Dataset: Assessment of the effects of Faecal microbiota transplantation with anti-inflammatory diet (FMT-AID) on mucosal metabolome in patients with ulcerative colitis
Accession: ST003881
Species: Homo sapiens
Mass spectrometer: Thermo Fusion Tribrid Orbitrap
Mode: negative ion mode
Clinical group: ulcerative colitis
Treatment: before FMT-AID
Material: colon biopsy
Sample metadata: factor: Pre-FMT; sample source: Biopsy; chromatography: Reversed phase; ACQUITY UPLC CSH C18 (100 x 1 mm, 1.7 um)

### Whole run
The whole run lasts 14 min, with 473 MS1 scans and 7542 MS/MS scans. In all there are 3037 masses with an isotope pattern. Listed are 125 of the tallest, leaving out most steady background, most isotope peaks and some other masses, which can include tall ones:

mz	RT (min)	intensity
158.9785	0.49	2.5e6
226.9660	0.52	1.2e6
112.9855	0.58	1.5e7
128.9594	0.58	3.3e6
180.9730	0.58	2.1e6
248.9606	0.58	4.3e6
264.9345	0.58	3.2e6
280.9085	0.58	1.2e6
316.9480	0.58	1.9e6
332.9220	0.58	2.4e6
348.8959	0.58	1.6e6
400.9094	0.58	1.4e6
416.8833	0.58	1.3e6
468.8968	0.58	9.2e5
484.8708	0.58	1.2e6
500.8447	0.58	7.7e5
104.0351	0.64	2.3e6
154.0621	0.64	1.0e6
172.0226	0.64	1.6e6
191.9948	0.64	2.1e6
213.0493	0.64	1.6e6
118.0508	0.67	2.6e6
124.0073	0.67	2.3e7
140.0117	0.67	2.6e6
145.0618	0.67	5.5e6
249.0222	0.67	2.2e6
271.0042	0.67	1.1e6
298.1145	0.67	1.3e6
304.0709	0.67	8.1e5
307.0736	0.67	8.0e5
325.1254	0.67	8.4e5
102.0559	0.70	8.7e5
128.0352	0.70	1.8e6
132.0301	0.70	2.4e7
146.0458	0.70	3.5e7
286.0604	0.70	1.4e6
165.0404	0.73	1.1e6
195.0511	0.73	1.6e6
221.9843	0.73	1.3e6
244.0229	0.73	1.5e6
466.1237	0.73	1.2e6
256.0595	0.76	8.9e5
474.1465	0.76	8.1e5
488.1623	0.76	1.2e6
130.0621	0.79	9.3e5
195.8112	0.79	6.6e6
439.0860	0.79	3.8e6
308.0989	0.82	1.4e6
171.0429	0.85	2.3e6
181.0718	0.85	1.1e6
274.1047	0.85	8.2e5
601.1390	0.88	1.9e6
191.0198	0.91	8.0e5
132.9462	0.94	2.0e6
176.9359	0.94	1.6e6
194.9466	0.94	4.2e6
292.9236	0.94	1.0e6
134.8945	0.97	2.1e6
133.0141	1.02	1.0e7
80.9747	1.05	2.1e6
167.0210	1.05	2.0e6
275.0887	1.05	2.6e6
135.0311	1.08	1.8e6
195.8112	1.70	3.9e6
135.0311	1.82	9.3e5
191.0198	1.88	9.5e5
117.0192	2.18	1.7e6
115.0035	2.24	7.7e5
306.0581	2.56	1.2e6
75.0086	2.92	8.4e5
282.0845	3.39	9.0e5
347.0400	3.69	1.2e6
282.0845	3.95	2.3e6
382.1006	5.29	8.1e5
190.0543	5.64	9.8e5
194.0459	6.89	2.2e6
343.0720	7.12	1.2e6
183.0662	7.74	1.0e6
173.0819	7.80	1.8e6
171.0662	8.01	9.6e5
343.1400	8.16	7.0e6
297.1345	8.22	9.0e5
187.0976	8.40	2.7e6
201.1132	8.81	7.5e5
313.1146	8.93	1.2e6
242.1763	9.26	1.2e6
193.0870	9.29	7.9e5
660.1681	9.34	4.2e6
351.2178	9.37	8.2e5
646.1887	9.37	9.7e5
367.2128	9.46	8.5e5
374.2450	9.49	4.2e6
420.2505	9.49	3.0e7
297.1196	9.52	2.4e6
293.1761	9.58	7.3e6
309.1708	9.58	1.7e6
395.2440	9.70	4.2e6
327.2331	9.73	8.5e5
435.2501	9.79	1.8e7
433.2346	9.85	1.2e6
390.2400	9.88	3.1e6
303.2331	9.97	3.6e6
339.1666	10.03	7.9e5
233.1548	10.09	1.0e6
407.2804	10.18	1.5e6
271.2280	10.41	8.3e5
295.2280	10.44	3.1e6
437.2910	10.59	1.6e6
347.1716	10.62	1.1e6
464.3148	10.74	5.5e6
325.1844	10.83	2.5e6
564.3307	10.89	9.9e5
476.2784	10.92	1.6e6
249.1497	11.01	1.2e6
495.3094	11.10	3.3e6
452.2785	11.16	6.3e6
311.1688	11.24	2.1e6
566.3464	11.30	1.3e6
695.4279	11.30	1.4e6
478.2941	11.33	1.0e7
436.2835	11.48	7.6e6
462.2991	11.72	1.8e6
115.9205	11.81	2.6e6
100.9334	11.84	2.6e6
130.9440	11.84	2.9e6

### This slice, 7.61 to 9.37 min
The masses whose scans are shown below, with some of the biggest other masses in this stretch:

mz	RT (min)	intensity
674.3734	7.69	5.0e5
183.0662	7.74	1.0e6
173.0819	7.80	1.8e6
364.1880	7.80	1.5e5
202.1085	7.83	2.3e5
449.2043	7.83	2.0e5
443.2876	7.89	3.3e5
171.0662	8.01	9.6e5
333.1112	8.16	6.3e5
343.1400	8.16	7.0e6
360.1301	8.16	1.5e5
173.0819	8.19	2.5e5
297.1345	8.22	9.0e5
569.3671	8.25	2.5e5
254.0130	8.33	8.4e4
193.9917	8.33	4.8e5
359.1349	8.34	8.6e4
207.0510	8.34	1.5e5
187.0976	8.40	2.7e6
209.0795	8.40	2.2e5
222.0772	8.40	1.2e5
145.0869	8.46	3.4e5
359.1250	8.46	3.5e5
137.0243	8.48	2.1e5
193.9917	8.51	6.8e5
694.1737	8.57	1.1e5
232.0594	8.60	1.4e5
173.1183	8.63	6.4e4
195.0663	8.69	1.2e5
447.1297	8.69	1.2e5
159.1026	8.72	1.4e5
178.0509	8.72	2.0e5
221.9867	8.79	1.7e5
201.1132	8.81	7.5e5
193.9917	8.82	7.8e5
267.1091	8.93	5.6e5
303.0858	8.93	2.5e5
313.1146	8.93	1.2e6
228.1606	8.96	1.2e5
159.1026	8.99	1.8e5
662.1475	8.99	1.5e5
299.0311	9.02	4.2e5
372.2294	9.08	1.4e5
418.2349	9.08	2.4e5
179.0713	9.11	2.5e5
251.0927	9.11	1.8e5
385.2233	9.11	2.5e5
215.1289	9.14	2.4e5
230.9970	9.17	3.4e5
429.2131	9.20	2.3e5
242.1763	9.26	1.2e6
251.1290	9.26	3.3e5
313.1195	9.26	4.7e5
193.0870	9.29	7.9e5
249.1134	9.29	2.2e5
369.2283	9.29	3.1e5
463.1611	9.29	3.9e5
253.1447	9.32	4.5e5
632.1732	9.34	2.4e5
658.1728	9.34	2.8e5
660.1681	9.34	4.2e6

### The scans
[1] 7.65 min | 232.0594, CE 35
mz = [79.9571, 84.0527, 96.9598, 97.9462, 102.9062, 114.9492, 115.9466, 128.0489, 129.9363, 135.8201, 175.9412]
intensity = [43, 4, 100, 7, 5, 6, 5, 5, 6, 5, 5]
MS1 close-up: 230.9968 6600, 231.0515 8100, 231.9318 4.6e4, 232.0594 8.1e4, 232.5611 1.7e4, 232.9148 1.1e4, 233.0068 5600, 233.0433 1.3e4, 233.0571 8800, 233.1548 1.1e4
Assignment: Likely inorganic or metal-containing ion. Estimated probability 0.80.

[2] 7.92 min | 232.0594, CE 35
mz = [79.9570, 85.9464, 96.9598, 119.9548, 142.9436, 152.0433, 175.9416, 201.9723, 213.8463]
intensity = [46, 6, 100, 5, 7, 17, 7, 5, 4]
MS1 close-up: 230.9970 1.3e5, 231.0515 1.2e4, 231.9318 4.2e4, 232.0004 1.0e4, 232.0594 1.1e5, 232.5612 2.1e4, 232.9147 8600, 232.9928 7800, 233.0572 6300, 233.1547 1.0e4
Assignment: Likely inorganic or metal-containing ion. Estimated probability 0.80.

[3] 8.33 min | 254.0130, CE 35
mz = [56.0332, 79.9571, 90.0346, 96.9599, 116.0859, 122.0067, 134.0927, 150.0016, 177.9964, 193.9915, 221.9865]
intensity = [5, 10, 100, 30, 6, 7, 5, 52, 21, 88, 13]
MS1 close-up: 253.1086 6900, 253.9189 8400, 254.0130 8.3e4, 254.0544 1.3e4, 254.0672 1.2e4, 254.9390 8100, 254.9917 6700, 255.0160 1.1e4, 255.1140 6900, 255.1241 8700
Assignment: Ion formula C10H8NO5S-; adduct and structure open. Estimated probability 0.99.
Peaks:
  90.0346 = C6H4N-
  96.9599 = HO4S-
  122.0067 = C6H4NS-
  150.0016 = C7H4NOS-

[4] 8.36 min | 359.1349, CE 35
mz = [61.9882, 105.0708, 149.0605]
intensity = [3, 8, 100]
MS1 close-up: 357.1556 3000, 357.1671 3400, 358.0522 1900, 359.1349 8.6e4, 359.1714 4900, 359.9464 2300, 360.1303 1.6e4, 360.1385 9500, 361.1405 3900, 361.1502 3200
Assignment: Ion formula C16H23O9-; adduct and structure open. Estimated probability 0.97.
Peaks:
  105.0708 = C8H9-
  149.0605 = C9H9O2-

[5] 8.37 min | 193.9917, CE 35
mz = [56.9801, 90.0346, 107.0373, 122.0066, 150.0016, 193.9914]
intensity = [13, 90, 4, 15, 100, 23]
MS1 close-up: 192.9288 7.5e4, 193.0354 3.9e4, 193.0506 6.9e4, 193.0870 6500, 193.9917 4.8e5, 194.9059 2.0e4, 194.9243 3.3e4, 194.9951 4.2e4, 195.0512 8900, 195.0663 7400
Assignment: Ion C8H4NO3S-, likely [M-H]- of C8H5NO3S; structure open. Estimated probability 0.98.
Peaks:
  56.9801 = C2HS-
  90.0346 = C6H4N-
  122.0066 = C6H4NS- (loss of C2O3)
  150.0016 = C7H4NOS- (loss of CO2)
  193.9914 = C8H4NO3S- precursor

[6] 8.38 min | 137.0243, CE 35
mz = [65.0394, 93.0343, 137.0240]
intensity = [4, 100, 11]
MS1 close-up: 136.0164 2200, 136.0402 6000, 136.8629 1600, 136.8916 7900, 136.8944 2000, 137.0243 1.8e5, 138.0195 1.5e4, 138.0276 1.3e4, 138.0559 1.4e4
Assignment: Ion C7H5O3-, likely [M-H]- of C7H6O3; structure open. Estimated probability 0.98.
Peaks:
  65.0394 = C5H5- (loss of C2O3)
  93.0343 = C6H5O- (loss of CO2)
  137.0240 = C7H5O3- precursor
Chance of each structure for C7H6O3 [M-H]-:
  Salicylic acid, O=C(O)c1ccccc1O, p=0.41
  4-Hydroxybenzoic acid, O=C(O)c1ccc(O)cc1, p=0.09
  3-(furan-3-yl)prop-2-enoic acid, O=C(O)C=Cc1ccoc1, p=0.03
  not listed, p=0.47

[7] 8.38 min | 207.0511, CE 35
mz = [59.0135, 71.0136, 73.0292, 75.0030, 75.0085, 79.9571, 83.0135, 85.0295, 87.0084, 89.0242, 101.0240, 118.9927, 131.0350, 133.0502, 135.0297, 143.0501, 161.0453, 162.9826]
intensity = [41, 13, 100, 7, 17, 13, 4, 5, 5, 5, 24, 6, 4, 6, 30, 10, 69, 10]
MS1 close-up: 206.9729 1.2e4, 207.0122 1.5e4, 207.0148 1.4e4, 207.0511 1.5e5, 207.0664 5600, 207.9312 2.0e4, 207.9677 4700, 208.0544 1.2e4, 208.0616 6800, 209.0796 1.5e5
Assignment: Ion formula C7H11O7-; adduct and structure open. Estimated probability 1.00.
Peaks:
  59.0135 = C2H3O2-
  71.0136 = C3H3O2-
  73.0292 = C3H5O2-
  75.0085 = C2H3O3-
  83.0135 = C4H3O2-
  85.0295 = C4H5O2-
  87.0084 = C3H3O3-
  89.0242 = C3H5O3-
  101.0240 = C4H5O3-
  131.0350 = C5H7O4- (loss of C2H4O3)
  133.0502 = C5H9O4- (loss of C2H2O3)
  135.0297 = C4H7O5- (loss of C3H4O2)
  161.0453 = C6H9O5- (loss of CH2O2)

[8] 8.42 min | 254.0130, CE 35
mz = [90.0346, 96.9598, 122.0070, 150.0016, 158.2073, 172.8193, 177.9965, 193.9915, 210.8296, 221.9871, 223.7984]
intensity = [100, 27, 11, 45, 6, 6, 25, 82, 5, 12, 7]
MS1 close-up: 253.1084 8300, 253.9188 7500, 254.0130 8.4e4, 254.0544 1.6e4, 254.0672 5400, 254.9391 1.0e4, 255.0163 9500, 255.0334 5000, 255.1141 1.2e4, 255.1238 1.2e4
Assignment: Ion formula C10H8NO5S-; adduct and structure open. Estimated probability 0.99.
Peaks:
  90.0346 = C6H4N-
  96.9598 = HO4S-
  122.0070 = C6H4NS-
  150.0016 = C7H4NOS-

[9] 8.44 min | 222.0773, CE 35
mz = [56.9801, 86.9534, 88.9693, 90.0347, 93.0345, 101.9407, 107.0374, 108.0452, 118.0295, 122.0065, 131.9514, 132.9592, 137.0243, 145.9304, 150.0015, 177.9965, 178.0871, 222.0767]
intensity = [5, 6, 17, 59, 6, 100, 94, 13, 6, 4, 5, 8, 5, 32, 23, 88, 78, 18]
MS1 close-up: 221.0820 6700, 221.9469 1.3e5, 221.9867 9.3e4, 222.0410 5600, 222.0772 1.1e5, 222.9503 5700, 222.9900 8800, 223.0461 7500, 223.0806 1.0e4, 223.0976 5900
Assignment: Ion C11H12NO4-, likely [M-H]- of C11H13NO4; structure open. The spectrum may be mixed.

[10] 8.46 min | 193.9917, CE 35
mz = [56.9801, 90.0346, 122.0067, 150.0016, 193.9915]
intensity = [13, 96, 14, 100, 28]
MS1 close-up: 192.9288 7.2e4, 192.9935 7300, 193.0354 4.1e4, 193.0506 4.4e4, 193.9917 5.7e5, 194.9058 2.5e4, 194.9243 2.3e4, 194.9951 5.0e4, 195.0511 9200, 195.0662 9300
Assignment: Ion C8H4NO3S-, likely [M-H]- of C8H5NO3S; structure open. Estimated probability 0.98.
Peaks:
  56.9801 = C2HS-
  90.0346 = C6H4N-
  122.0067 = C6H4NS- (loss of C2O3)
  150.0016 = C7H4NOS- (loss of CO2)
  193.9915 = C8H4NO3S- precursor

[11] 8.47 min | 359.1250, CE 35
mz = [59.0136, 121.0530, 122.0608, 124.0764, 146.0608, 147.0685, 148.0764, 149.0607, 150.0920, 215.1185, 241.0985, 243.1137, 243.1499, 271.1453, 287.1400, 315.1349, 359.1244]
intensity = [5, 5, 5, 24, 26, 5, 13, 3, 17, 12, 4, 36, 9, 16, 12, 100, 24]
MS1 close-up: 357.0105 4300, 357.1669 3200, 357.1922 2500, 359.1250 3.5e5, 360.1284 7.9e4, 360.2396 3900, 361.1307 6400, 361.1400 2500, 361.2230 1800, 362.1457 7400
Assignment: Ion C18H19N2O6-, likely [M-H]- of C18H20N2O6; structure open. Estimated probability 0.98.
Peaks:
  59.0136 = C2H3O2-
  122.0608 = C7H8NO-
  124.0764 = C7H10NO-
  146.0608 = C9H8NO-
  148.0764 = C9H10NO-
  150.0920 = C9H12NO-
  215.1185 = C13H15N2O-
  243.1137 = C14H15N2O2-
  243.1499 = C15H19N2O-
  271.1453 = C16H19N2O2- (loss of C2O4)
  287.1400 = C16H19N2O3- (loss of C2O3)
  315.1349 = C17H19N2O4- (loss of CO2)
  359.1244 = C18H19N2O6- precursor
Chance of each structure for C18H20N2O6 [M-H]-:
  CC1=C(CCC(=O)O)C(=Cc2[nH]c(C=O)c(C)c2CCC(=O)O)NC1=O (in silico), p=0.12
  not listed, p=0.88

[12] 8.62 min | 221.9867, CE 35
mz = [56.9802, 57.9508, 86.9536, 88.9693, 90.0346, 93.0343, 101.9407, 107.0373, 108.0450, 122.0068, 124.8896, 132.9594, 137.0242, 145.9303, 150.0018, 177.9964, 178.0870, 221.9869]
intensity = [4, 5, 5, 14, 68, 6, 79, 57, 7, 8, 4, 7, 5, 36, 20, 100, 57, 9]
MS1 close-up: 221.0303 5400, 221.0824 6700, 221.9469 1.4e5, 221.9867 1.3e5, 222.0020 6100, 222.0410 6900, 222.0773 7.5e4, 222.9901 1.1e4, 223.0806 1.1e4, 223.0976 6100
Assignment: Ion C9H4NO4S-, likely [M-H]- of C9H5NO4S; structure open. Some main peaks are unassigned, so the spectrum may be mixed. The spectrum may be mixed.

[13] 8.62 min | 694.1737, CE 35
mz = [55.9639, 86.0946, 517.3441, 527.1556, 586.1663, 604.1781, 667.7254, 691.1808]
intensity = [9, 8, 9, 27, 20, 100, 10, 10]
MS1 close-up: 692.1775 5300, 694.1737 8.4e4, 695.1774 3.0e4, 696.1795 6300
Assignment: Candidate ion formulas, none certain: C29H32N3O17- 0.62. Top candidate: [M-H]- of C29H33N3O17. Under C29H32N3O17-: assigned ions: 604.1781 C27H30N3O13-, 586.1663 C27H28N3O12-, 527.1556 C27H27O11-. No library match.

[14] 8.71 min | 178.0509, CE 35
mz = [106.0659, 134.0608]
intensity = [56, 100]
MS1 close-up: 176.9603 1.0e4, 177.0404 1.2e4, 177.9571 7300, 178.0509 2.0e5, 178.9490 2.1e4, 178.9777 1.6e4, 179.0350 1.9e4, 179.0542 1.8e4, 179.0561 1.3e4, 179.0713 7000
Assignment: Ion C9H8NO3-, likely [M-H]- of C9H9NO3; structure open. Estimated probability 0.92.
Peaks:
  106.0659 = C7H8N- (loss of C2O3)
  134.0608 = C8H8NO- (loss of CO2)

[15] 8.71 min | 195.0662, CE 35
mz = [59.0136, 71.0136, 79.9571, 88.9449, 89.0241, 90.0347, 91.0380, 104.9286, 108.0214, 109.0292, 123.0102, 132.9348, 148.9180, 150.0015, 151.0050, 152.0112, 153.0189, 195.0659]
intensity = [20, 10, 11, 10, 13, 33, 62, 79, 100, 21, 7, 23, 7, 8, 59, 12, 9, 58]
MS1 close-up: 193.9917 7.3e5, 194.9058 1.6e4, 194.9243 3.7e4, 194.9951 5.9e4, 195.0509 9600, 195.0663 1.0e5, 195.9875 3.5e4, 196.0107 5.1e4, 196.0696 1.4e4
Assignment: Ion C10H11O4-, likely [M-H]- of C10H12O4; structure open. The spectrum may be mixed.

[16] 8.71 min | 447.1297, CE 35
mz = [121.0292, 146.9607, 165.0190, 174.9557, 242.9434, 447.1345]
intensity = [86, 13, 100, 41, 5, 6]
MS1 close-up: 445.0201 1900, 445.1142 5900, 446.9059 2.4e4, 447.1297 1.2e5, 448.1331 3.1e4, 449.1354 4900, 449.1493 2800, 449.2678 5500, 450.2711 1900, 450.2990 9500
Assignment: Tentative composition C22H23O10-. Estimated probability 0.71.
Peaks:
  121.0292 = C7H5O2-
  165.0190 = C8H5O4-

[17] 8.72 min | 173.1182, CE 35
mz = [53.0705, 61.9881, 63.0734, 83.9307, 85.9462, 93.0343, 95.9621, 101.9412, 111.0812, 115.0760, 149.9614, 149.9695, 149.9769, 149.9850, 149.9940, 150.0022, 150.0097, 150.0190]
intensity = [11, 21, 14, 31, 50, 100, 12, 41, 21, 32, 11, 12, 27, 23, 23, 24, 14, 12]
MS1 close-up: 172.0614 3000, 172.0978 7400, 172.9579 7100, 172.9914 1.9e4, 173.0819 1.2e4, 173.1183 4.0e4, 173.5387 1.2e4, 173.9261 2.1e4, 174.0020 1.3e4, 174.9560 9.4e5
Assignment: Ion formula C9H17O3-; adduct and structure open. Some main peaks are unassigned, so the spectrum may be mixed. The spectrum may be mixed.

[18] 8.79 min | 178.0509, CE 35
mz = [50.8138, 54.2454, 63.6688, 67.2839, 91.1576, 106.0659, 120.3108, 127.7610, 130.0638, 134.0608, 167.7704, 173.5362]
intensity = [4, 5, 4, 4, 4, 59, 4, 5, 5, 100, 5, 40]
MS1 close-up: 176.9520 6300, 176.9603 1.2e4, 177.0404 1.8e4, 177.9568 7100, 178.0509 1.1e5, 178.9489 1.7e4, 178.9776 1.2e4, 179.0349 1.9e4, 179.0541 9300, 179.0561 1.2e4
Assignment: Ion C9H8NO3-, likely [M-H]- of C9H9NO3; structure open. Estimated probability 0.87.
Peaks:
  106.0659 = C7H8N- (loss of C2O3)
  134.0608 = C8H8NO- (loss of CO2)

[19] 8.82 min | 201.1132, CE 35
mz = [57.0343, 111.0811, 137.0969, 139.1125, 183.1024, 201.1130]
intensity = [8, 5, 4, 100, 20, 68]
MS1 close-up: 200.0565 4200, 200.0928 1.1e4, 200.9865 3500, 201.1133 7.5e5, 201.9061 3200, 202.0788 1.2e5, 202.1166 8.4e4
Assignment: [M-H]-, C10H18O4, O=C(O)CCCCCCCCC(=O)O, Sebacic acid [level 2].
Peaks:
  57.0343 = C3H5O-
  111.0811 = C7H11O- (loss of C3H6O3)
  137.0969 = C9H13O- (loss of CH2O2 + H2O)
  139.1125 = C9H15O- (loss of CH2O3)
  183.1024 = C10H15O3- (loss of H2O)
  201.1130 = C10H17O4- precursor

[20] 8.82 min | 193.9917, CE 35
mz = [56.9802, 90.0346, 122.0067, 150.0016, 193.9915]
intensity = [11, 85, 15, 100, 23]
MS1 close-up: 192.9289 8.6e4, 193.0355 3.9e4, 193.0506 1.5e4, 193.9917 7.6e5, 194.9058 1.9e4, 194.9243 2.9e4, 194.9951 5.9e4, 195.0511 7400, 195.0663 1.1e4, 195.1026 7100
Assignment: Ion C8H4NO3S-, likely [M-H]- of C8H5NO3S; structure open. Estimated probability 0.98.
Peaks:
  56.9802 = C2HS-
  90.0346 = C6H4N-
  122.0067 = C6H4NS- (loss of C2O3)
  150.0016 = C7H4NOS- (loss of CO2)
  193.9915 = C8H4NO3S- precursor

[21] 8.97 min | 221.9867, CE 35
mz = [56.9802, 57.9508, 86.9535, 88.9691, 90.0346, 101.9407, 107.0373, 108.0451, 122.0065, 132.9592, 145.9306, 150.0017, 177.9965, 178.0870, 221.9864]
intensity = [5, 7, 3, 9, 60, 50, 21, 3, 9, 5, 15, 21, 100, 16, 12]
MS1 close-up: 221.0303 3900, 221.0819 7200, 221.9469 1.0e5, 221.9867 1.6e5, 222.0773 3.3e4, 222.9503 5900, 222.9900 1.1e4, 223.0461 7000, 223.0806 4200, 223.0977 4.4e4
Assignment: Ion C9H4NO4S-, likely [M-H]- of C9H5NO4S; structure open. Estimated probability 0.99.
Peaks:
  90.0346 = C6H4N-
  122.0065 = C6H4NS- (loss of C3O4)
  132.9592 = C3HO4S- (loss of C6H3N)
  150.0017 = C7H4NOS- (loss of C2O3)
  221.9864 = C9H4NO4S- precursor

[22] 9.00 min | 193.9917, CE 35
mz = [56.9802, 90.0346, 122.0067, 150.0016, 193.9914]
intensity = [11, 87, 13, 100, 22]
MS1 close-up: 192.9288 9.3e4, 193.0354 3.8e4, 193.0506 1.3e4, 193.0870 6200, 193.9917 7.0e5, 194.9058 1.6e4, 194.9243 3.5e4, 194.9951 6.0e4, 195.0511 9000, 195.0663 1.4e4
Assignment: Ion C8H4NO3S-, likely [M-H]- of C8H5NO3S; structure open. Estimated probability 0.98.
Peaks:
  56.9802 = C2HS-
  90.0346 = C6H4N-
  122.0067 = C6H4NS- (loss of C2O3)
  150.0016 = C7H4NOS- (loss of CO2)
  193.9914 = C8H4NO3S- precursor

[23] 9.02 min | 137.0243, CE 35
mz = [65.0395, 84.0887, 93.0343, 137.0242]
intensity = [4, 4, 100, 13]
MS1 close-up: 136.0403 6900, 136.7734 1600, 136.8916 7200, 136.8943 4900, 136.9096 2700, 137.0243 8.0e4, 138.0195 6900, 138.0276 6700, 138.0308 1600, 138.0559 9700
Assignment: Ion C7H5O3-, likely [M-H]- of C7H6O3; structure open. Estimated probability 0.92.
Peaks:
  65.0395 = C5H5- (loss of C2O3)
  93.0343 = C6H5O- (loss of CO2)
  137.0242 = C7H5O3- precursor
Chance of each structure for C7H6O3 [M-H]-:
  Salicylic acid, O=C(O)c1ccccc1O, p=0.48
  4-Hydroxybenzoic acid, O=C(O)c1ccc(O)cc1, p=0.10
  3-hydroxybenzoic acid, O=C(O)c1cccc(O)c1, p=0.06
  not listed, p=0.36

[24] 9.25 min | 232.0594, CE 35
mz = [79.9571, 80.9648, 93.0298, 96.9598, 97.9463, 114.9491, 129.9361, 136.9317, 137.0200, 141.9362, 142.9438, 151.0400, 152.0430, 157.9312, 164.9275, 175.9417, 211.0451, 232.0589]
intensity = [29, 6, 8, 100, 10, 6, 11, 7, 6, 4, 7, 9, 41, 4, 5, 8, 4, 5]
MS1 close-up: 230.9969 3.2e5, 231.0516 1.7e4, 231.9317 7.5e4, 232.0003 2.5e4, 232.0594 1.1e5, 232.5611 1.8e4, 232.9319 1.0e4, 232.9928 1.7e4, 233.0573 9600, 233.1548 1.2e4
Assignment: Likely inorganic or metal-containing ion. Estimated probability 0.80. The spectrum may be mixed.

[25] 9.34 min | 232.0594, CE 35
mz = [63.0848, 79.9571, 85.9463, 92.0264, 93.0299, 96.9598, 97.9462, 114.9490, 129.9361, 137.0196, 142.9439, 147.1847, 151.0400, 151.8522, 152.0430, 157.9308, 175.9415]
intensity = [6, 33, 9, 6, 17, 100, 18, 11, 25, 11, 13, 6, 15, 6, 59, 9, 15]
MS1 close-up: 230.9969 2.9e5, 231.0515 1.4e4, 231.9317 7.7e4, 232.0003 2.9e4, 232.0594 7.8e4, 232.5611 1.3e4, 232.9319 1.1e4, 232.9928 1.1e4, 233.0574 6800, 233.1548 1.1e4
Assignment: Likely inorganic or metal-containing ion. A better scan would help confirm this. Estimated probability 0.78. The spectrum may be mixed.

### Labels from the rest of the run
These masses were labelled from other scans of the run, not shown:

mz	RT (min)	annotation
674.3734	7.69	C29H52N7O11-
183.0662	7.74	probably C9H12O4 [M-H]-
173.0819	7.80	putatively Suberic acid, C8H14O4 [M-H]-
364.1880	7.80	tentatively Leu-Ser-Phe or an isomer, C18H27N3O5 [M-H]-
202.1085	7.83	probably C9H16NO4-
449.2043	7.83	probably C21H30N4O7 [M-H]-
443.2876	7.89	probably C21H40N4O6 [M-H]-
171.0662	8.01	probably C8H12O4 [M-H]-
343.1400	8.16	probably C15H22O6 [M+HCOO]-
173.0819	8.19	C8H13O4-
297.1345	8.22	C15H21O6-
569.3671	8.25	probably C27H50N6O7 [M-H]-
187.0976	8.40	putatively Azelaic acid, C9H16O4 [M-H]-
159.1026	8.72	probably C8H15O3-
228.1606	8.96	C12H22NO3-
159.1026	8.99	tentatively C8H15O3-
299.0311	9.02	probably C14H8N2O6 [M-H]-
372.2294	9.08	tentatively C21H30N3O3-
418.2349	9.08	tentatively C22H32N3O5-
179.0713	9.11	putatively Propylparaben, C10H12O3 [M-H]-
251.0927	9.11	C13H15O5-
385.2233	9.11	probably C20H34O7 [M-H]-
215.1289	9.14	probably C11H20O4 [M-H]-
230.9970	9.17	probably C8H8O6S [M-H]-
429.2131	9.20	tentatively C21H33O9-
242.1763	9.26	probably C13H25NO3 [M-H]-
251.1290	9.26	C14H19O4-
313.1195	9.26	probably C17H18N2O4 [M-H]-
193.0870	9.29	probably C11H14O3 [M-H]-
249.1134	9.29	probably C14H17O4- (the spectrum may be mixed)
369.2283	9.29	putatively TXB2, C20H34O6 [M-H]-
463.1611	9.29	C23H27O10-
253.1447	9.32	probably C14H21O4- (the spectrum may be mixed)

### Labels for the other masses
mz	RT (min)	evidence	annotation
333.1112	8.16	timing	probably [M+Cl]- of the molecule that gives 343.1400 (C15H22O6)
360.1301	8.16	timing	probably [M+NO3]- of the molecule that gives 343.1400 (C15H22O6)
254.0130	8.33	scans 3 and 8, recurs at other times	C10H8NO5S- (perhaps background, or a peak's tail)
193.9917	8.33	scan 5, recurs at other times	probably C8H5NO3S [M-H]- (perhaps background, or a peak's tail)
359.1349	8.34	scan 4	C16H23O9-
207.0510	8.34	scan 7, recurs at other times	C7H11O7- (perhaps background, or a peak's tail)
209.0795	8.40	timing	probably [M+Na-2H]- of the molecule that gives 187.0976 (putatively Azelaic acid)
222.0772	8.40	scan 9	probably C11H13NO4 [M-H]- (the spectrum may be mixed)
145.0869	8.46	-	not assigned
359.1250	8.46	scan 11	probably C18H20N2O6 [M-H]-
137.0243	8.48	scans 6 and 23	probably C7H6O3 [M-H]-
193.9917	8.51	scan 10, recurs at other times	probably C8H5NO3S [M-H]- (perhaps background, or a peak's tail)
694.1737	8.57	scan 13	not assigned
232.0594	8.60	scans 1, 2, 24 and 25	probably an inorganic or metal-containing ion
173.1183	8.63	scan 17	probably C9H17O3- (the spectrum may be mixed)
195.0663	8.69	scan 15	probably C10H12O4 [M-H]- (the spectrum may be mixed)
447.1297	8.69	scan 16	tentatively C22H23O10-
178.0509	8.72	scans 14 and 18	probably C9H9NO3 [M-H]-
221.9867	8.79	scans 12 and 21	probably C9H5NO4S [M-H]- (the spectrum may be mixed)
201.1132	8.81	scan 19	putatively Sebacic acid, C10H18O4 [M-H]-
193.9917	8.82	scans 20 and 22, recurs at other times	probably C8H5NO3S [M-H]- (perhaps background, or a peak's tail)
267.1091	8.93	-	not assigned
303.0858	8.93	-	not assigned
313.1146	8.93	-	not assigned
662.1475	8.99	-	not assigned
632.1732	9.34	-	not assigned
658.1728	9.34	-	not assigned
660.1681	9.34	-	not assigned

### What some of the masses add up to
- At 8.16 min, 3 masses probably come from one molecule, C15H22O6: 343.1400 [M+HCOO]-, 333.1112 [M+Cl]- and 360.1301 [M+NO3]-.
- At 8.40 min, 2 masses probably come from one molecule, putatively Azelaic acid (C9H16O4): 187.0976 [M-H]- and 209.0795 [M+Na-2H]-.